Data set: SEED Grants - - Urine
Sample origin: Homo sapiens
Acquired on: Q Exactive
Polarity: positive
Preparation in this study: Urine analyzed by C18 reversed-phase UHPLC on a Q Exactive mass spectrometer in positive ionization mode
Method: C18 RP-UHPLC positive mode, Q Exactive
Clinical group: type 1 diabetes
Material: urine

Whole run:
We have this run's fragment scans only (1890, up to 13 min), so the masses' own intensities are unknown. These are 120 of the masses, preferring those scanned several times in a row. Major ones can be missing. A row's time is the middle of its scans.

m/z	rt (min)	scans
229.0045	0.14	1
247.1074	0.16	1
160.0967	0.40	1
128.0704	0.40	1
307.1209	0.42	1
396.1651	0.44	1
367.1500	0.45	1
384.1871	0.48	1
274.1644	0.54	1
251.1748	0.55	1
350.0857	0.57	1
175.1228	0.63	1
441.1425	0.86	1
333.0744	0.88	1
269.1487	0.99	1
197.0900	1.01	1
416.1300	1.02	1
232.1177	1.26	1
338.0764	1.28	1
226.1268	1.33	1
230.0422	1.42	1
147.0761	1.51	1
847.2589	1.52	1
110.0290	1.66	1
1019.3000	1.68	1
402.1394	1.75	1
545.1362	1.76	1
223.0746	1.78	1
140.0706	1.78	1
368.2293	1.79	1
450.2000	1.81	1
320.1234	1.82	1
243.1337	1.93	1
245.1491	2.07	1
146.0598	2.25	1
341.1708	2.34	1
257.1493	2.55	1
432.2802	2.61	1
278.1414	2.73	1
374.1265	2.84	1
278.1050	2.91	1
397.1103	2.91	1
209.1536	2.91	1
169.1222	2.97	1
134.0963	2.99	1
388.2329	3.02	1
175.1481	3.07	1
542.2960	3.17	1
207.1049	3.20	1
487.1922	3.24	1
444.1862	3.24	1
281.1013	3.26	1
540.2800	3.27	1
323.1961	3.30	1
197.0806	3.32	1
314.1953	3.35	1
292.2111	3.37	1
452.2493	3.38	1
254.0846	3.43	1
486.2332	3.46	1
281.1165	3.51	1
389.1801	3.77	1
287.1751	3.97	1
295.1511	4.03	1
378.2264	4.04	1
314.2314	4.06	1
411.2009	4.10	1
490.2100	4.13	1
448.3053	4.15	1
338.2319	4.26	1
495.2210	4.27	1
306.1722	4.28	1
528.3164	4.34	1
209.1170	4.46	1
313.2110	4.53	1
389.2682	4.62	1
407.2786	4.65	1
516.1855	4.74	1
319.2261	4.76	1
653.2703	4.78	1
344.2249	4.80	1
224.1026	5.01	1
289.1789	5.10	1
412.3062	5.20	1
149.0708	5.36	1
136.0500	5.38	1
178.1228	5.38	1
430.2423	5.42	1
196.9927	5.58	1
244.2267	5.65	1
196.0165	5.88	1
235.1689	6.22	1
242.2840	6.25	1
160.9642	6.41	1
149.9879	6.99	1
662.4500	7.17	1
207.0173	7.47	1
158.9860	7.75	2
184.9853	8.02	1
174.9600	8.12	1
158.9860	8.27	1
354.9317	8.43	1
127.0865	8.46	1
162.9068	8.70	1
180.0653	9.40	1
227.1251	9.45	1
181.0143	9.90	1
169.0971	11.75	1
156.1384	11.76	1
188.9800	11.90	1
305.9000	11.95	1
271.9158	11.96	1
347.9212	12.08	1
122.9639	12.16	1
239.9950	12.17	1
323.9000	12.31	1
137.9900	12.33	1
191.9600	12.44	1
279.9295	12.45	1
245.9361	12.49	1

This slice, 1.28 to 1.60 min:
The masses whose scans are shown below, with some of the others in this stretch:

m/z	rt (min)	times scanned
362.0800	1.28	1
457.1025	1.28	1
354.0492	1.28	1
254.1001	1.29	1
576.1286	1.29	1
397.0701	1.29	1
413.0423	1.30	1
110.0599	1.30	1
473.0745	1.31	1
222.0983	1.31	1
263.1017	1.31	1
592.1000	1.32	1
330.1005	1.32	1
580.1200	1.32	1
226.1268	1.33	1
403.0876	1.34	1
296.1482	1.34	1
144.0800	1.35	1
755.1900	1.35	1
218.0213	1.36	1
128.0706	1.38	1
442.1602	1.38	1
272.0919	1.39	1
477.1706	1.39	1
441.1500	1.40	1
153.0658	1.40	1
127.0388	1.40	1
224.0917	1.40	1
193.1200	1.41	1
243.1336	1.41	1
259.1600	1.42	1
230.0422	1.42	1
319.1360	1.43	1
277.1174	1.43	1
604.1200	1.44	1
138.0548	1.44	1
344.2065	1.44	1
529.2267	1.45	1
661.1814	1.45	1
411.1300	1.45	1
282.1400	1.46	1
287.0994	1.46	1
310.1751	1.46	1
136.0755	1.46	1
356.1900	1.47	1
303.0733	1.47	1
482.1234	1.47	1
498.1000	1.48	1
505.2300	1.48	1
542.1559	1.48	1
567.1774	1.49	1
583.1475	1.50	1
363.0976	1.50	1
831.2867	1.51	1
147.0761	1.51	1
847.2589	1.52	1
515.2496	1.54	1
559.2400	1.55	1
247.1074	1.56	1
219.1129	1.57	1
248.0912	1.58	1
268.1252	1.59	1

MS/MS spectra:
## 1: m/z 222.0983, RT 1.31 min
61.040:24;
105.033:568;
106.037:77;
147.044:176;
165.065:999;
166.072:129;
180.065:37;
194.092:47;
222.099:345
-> Ion formula C9H12N5O2+; adduct and structure open. Class: Pteridines and derivatives.
Peak assignments:
  m/z 165.065 C6H7N5O+•
  m/z 166.072 C6H8N5O+ loss of C3H4O
  m/z 222.099 C9H12N5O2+ (precursor)

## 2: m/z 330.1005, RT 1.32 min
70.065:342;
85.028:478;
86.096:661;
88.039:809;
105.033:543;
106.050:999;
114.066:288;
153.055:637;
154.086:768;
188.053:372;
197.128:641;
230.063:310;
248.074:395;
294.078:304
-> Best ion formula, uncertain: C14H20NO6S+.
Peak assignments:
  m/z 70.065 C4H8N+
  m/z 85.028 C4H5O2+
  m/z 86.096 C5H12N+
  m/z 88.039 C3H6NO2+
  m/z 105.033 C7H5O+
  m/z 106.050 C3H8NO3+
  m/z 153.055 C8H9O3+ loss of C6H11NO3S
  m/z 154.086 C8H12NO2+ loss of C6H8O4S
  m/z 188.053 C11H10NS+
  m/z 230.063 C13H12NOS+
  m/z 248.074 C13H14NO2S+
  m/z 294.078 C14H16NO4S+ loss of 2 H2O

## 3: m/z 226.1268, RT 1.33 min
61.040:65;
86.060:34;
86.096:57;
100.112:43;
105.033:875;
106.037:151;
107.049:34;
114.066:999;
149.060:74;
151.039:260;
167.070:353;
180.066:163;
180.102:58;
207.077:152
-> Best ion formula, uncertain: C11H17N2O3+. What was isolated is the M+1 isotope of that ion.

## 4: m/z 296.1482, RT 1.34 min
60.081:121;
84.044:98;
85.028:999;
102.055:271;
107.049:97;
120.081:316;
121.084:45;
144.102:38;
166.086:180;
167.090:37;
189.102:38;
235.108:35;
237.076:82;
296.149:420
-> Ion C15H22NO5+, likely [M+H]+ of C15H21NO5; structure open.
Structure candidates for C15H21NO5 [M+H]+, most likely first:
  4-hydroxyphenylacetoylcarnitine, C[N+](C)(C)CC(CC(=O)[O-])OC(=O)Cc1ccc(O)cc1: 25%
  C[N+](C)(C)CC(CC(=O)[O-])OC(=O)Cc1cccc(O)c1 (in silico): 3%
  something else: 72%
Peak assignments:
  m/z 60.081 C3H10N+
  m/z 84.044 C4H6NO+
  m/z 85.028 C4H5O2+
  m/z 102.055 C4H8NO2+ loss of C11H14O3
  m/z 107.049 C7H7O+ loss of C8H15NO4
  m/z 120.081 C8H10N+ loss of C7H12O5
  m/z 166.086 C9H12NO2+ loss of C6H10O3
  m/z 237.076 C12H13O5+ loss of C3H9N
  m/z 296.149 C15H22NO5+ (precursor)

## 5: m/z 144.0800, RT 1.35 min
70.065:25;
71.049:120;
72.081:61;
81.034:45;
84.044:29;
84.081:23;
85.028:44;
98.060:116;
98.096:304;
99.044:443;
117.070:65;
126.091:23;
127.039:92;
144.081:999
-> Best ion formula, uncertain: C10H10N+. A better scan would help confirm this.

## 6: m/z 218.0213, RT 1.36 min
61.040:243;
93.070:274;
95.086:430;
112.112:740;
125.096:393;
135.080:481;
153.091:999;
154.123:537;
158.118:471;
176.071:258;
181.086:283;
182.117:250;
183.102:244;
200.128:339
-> No confident formula. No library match.

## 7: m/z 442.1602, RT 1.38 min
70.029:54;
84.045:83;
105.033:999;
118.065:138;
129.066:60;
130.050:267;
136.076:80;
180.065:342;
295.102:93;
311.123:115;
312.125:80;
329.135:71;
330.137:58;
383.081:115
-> Tentative formulas, best first: C22H24N3O7+, score 0.60. The first would be C22H23N3O7 as [M+H]+. If C22H24N3O7+: peaks explained: 311.123 C14H19N2O6+, 180.065 C9H10NO3+, 136.076 C8H10NO+, 130.050 C5H8NO3+, 129.066 C5H9N2O2+, 118.065 C8H8N+, 105.033 C7H5O+, 84.045 C4H6NO+, 70.029 C3H4NO+. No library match.

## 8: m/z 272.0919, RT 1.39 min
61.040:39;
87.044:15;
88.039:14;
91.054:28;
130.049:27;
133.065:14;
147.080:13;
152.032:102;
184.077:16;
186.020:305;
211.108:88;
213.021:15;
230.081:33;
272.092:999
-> Ion C10H19NNaO4S+, likely [M+Na]+ of C10H19NO4S; structure open. Class: Carboxylic acids and derivatives.
Structure candidates for C10H19NO4S [M+Na]+, most likely first:
  N-acetylfelinine*, CC(=O)NC(CSC(C)(C)CCO)C(=O)O: 29%
  something else: 71%
Peak assignments:
  m/z 87.044 C4H7O2+ loss of C6H12NNaO2S
  m/z 88.039 C3H6NO2+ loss of C7H13NaO2S
  m/z 91.054 C7H7+
  m/z 130.049 C5H8NO3+ loss of C5H11NaOS
  m/z 133.065 C9H9O+
  m/z 147.080 C10H11O+
  m/z 152.032 C5H7NNaO3+ loss of C5H12OS
  m/z 184.077 C7H15NNaOS+ loss of C3H4O3
  m/z 186.020 C5H9NNaO3S+ loss of C5H10O
  m/z 230.081 C8H17NNaO3S+ loss of C2H2O
  m/z 272.092 C10H19NNaO4S+ (precursor)

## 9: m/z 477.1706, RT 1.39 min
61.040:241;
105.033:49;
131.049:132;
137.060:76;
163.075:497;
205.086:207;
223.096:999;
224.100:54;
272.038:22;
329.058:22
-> Best ion formula, uncertain: C19H29N2O12+. Another ion of the same compound would help confirm this.
Peak assignments:
  m/z 105.033 C7H5O+
  m/z 131.049 C9H7O+
  m/z 137.060 C8H9O2+
  m/z 163.075 C10H11O2+
  m/z 205.086 C12H13O3+
  m/z 223.096 C12H15O4+

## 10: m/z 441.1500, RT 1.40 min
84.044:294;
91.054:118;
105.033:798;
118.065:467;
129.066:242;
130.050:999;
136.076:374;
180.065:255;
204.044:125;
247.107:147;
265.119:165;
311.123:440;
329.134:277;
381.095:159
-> Ion C19H25N2O10+, likely [M+H]+ of C19H24N2O10; structure open.
Peak assignments:
  m/z 84.044 C4H6NO+
  m/z 91.054 C7H7+
  m/z 105.033 C7H5O+
  m/z 118.065 C8H8N+
  m/z 129.066 C5H9N2O2+
  m/z 130.050 C5H8NO3+
  m/z 136.076 C8H10NO+
  m/z 180.065 C9H10NO3+
  m/z 247.107 C13H15N2O3+ loss of C6H10O7
  m/z 265.119 C13H17N2O4+ loss of C6H8O6
  m/z 311.123 C14H19N2O6+ loss of C5H6O4
  m/z 329.134 C14H21N2O7+ loss of C5H4O3

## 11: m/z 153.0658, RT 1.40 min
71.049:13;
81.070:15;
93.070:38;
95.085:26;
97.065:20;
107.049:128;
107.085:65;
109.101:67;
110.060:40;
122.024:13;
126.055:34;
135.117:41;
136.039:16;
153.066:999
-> Ion formula C7H9N2O2+; adduct and structure open.

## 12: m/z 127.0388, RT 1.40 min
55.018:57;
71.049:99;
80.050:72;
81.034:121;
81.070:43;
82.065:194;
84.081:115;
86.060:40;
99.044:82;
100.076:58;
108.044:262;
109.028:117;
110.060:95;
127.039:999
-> Neutral losses: H2O to 109.028, CO to 99.044, CH2O2 to 81.034. Fragments with one fitting formula: 109.028 C6H5O2+, 99.044 C5H7O2+, 81.034 C5H5O+, 71.049 C4H7O+, 55.018 C3H3O+. No confident formula. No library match.

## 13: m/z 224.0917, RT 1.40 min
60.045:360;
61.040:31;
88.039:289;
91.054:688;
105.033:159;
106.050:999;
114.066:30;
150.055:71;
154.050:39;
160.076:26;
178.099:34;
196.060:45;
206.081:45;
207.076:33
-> Ion formula C11H14NO4+; adduct and structure open.
Peak assignments:
  m/z 60.045 C2H6NO+ loss of C9H8O3
  m/z 88.039 C3H6NO2+ loss of C8H8O2
  m/z 91.054 C7H7+ loss of C4H7NO4
  m/z 105.033 C7H5O+ loss of C4H9NO3
  m/z 106.050 C3H8NO3+ loss of C8H6O
  m/z 150.055 C8H8NO2+ loss of C3H6O2
  m/z 196.060 C9H10NO4+ loss of C2H4
  m/z 206.081 C11H12NO3+ loss of H2O

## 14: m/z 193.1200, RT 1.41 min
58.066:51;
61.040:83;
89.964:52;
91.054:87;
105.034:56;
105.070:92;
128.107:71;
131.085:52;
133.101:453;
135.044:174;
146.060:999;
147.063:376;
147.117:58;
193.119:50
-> Fragments with one fitting formula: 128.107 C7H14NO+, 58.066 C3H8N+. No confident formula. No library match.

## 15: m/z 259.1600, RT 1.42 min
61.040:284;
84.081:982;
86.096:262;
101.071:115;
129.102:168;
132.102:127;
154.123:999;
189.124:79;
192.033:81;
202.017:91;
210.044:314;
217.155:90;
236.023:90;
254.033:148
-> Fragments with one fitting formula: 154.123 C9H16NO+, 129.102 C6H13N2O+, 101.071 C4H9N2O+, 86.096 C5H12N+, 84.081 C5H10N+. Commonly read as 86.096 (leucine or isoleucine immonium), 84.081 (lysine or pipecolate immonium), though other structures fit. No confident formula. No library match.

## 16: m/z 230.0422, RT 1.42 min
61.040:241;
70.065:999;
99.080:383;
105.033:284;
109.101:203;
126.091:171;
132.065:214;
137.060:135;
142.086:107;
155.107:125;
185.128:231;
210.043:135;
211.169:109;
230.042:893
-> Best ion formula, uncertain: C7H13KNO5+.
Peak assignments:
  m/z 70.065 C4H8N+ loss of C3H5KO5
  m/z 99.080 C6H11O+ loss of CH2KNO4
  m/z 105.033 C7H5O+
  m/z 132.065 C5H10NO3+ loss of C2H3KO2
  m/z 230.042 C7H13KNO5+ (precursor)

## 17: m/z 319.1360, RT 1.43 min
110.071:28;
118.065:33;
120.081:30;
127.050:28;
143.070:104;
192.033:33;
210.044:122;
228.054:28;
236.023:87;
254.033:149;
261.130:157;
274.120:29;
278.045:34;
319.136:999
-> Reads as calcium adduct ion (CaC12H27N2O3S+).

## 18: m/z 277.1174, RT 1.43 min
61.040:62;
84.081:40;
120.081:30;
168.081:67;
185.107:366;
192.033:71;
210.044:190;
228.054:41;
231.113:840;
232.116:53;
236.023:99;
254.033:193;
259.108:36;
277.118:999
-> Best ion formula, uncertain: C14H17N2O4+.
Peak assignments:
  m/z 84.081 C5H10N+ loss of C9H7NO4
  m/z 168.081 C12H10N+ loss of C2H7NO4
  m/z 185.107 C12H13N2+ loss of C2H4O4
  m/z 231.113 C13H15N2O2+ loss of CH2O2
  m/z 259.108 C14H15N2O3+ loss of H2O
  m/z 277.118 C14H17N2O4+ (precursor)

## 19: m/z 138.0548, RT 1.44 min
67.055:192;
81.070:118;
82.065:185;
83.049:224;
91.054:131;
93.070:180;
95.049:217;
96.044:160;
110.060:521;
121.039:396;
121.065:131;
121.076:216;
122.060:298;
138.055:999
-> Ion formula C7H8NO2+; adduct and structure open.

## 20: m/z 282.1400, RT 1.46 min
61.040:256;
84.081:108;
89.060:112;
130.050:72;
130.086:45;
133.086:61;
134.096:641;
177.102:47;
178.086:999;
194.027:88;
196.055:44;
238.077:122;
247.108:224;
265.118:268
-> No confident formula. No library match.

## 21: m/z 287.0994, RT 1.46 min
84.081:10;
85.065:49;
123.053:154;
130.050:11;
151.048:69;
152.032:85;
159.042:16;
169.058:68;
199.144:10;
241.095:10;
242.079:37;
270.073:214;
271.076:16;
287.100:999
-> Putatively Phenylacetylglutamine (C13H16N2O4, [M+Na]+): NC(=O)CCC(NC(=O)Cc1ccccc1)C(=O)O.
Peak assignments:
  m/z 123.053 C4H8N2NaO+ loss of C9H8O3
  m/z 151.048 C5H8N2NaO2+ loss of C8H8O2
  m/z 152.032 C5H7NNaO3+ loss of C8H9NO
  m/z 169.058 C5H10N2NaO3+ loss of C8H6O
  m/z 270.073 C13H13NNaO4+ loss of NH3
  m/z 287.100 C13H16N2NaO4+ (precursor)

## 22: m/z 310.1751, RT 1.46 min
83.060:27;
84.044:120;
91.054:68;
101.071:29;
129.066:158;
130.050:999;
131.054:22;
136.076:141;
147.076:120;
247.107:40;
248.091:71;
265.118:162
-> Best ion formula, uncertain: C15H24N3O4+.
Peak assignments:
  m/z 84.044 C4H6NO+
  m/z 91.054 C7H7+
  m/z 129.066 C5H9N2O2+ loss of C10H15NO2
  m/z 130.050 C5H8NO3+ loss of C10H16N2O
  m/z 136.076 C8H10NO+ loss of C7H14N2O3
  m/z 147.076 C5H11N2O3+ loss of C10H13NO
  m/z 265.118 C13H17N2O4+ loss of C2H7N

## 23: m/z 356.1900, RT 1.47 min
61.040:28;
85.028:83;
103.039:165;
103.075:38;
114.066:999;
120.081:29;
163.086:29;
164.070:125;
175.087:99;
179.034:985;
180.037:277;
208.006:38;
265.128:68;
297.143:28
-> Best ion formula, uncertain: C14H30NO9+. A better scan would help confirm this.

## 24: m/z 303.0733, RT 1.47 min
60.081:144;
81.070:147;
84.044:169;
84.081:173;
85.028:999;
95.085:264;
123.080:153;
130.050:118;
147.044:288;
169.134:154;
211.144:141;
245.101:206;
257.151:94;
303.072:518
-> Elutes with scan 21, and together they fit one molecule, C13H16N2O4, as [M+Na]+ there and [M+K]+ here. Going by this scan only: Fragments with one fitting formula: 130.050 C5H8NO3+, 123.080 C8H11O+, 95.085 C7H11+, 85.028 C4H5O2+, 84.081 C5H10N+, 84.044 C4H6NO+, 81.070 C6H9+, 60.081 C3H10N+. Commonly read as 85.028 (the acylcarnitine marker), 84.081 (lysine or pipecolate immonium), 84.044 (glutamate or glutamine fragment), though other structures fit. No confident formula. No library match.

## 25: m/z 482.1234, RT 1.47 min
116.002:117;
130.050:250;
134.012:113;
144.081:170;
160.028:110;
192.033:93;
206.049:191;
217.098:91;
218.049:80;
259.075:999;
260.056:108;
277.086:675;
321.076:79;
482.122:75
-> Fragments with one fitting formula: 144.081 C10H10N+, 130.050 C5H8NO3+. No confident formula. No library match.

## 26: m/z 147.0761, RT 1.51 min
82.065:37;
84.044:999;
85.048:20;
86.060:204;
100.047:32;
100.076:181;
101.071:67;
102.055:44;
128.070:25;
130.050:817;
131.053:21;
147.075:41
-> Ion formula C5H11N2O3+; adduct and structure open. Class: Carboxylic acids and derivatives. Possibly formed in the source.
Peak assignments:
  m/z 84.044 C4H6NO+ loss of CH5NO2
  m/z 86.060 C4H8NO+ loss of CH3NO2
  m/z 101.071 C4H9N2O+ loss of CH2O2
  m/z 102.055 C4H8NO2+ loss of CH3NO
  m/z 130.050 C5H8NO3+ loss of NH3
  m/z 147.075 C5H11N2O3+ (precursor)

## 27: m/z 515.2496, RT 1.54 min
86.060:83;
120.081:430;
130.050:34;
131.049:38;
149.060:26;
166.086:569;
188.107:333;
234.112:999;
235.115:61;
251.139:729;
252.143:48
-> Fragments with one fitting formula: 120.081 C8H10N+, 86.060 C4H8NO+. Commonly read as 120.081 (phenylalanine immonium), though other structures fit. Tentative formulas, best first: C26H35N4O7+, score 0.10. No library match.

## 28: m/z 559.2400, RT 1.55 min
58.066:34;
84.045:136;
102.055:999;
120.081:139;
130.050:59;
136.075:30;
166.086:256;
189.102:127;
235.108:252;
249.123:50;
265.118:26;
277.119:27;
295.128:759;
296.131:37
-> Fragments with one fitting formula: 130.050 C5H8NO3+, 120.081 C8H10N+, 102.055 C4H8NO2+, 84.045 C4H6NO+. No confident formula. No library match.

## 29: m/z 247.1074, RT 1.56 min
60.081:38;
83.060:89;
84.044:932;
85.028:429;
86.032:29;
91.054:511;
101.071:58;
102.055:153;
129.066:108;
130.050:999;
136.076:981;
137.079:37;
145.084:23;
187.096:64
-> Phenylacetylglutamine, NC(=O)CCC(NC(=O)Cc1ccccc1)C(=O)O; C13H16N2O4, [M+H-H2O]+. No standard was run.
Structure candidates, most likely first:
  Phenylacetylglutamine, NC(=O)CCC(NC(=O)Cc1ccccc1)C(=O)O as [M+H-H2O]+: 90%
  Antineoplaston A10, O=C1CCC(NC(=O)Cc2ccccc2)C(=O)N1 as [M+H]+: 7%
  something else: 3%
Peak assignments:
  m/z 83.060 C4H7N2+ loss of C9H8O3
  m/z 84.044 C4H6NO+ loss of C9H9NO2
  m/z 85.028 C4H5O2+ loss of C9H10N2O
  m/z 91.054 C7H7+ benzyl/tropylium
  m/z 101.071 C4H9N2O+ loss of C9H6O2
  m/z 102.055 C4H8NO2+ loss of C9H7NO
  m/z 129.066 C5H9N2O2+ loss of C8H6O
  m/z 130.050 C5H8NO3+ loss of C8H7N
  m/z 136.076 C8H10NO+ loss of C5H5NO2

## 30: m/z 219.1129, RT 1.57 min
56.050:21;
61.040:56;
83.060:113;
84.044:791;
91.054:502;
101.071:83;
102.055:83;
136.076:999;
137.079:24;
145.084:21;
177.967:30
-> Ion C12H15N2O2+, likely [M+H]+ of C12H14N2O2; structure open.
Peak assignments:
  m/z 83.060 C4H7N2+ loss of C8H8O2
  m/z 84.044 C4H6NO+ loss of C8H9NO
  m/z 91.054 C7H7+ loss of C5H8N2O2
  m/z 101.071 C4H9N2O+ loss of C8H6O
  m/z 102.055 C4H8NO2+ loss of C8H7N
  m/z 136.076 C8H10NO+ loss of C4H5NO

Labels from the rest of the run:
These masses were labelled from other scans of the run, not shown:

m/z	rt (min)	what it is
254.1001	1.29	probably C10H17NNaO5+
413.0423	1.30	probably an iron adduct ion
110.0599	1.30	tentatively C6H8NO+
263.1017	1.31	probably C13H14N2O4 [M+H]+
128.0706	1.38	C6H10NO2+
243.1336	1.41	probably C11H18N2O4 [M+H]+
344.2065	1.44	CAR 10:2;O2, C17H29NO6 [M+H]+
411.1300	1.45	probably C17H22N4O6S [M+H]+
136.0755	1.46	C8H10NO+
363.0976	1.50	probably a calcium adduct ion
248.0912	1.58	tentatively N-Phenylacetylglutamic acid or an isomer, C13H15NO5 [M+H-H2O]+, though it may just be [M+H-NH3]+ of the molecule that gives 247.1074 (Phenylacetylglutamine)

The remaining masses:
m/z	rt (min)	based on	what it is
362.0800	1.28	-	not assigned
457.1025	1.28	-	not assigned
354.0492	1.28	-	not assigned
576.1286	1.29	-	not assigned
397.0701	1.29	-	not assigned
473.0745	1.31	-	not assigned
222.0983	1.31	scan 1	C9H12N5O2+
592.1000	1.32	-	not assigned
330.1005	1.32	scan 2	tentatively C14H20NO6S+
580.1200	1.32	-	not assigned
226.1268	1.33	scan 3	perhaps an isotope peak of C11H17N2O3+
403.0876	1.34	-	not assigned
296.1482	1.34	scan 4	probably C15H21NO5 [M+H]+
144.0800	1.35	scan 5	tentatively C10H10N+
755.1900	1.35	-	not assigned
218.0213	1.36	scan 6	not assigned
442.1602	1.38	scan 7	not assigned
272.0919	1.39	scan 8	probably C10H19NO4S [M+Na]+
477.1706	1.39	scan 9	tentatively C19H29N2O12+
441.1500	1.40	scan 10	probably C19H24N2O10 [M+H]+
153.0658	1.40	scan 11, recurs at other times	probably C7H9N2O2+ (perhaps background, or a peak's tail)
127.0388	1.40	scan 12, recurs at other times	not assigned (perhaps background, or a peak's tail)
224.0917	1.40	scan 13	C11H14NO4+
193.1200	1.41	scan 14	not assigned
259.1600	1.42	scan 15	not assigned
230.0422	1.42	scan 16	tentatively C7H13KNO5+
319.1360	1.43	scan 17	probably a calcium adduct ion
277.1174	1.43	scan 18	tentatively C14H17N2O4+
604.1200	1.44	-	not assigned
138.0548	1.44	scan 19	probably C7H8NO2+
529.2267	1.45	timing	probably [2M+H]+ of the molecule that gives 287.0994 (putatively Phenylacetylglutamine)
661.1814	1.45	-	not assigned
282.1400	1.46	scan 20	not assigned
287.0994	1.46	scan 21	putatively Phenylacetylglutamine, C13H16N2O4 [M+Na]+
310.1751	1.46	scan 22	tentatively C15H24N3O4+
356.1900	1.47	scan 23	tentatively C14H30NO9+
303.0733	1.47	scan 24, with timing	probably [M+K]+ of the molecule that gives 287.0994 (putatively Phenylacetylglutamine)
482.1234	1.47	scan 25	not assigned
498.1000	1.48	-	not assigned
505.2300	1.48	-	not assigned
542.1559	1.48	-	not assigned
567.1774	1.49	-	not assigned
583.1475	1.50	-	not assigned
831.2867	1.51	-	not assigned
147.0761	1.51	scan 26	C5H11N2O3+
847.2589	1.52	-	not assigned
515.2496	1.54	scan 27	not assigned
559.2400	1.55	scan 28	not assigned
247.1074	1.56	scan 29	Phenylacetylglutamine, C13H16N2O4 [M+H-H2O]+
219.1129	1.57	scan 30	probably C12H14N2O2 [M+H]+
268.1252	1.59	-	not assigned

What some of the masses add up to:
- At 1.46 min, 3 masses probably come from one molecule, putatively Phenylacetylglutamine (C13H16N2O4): 287.0994 [M+Na]+, 303.0733 [M+K]+ and 529.2267 [2M+H]+.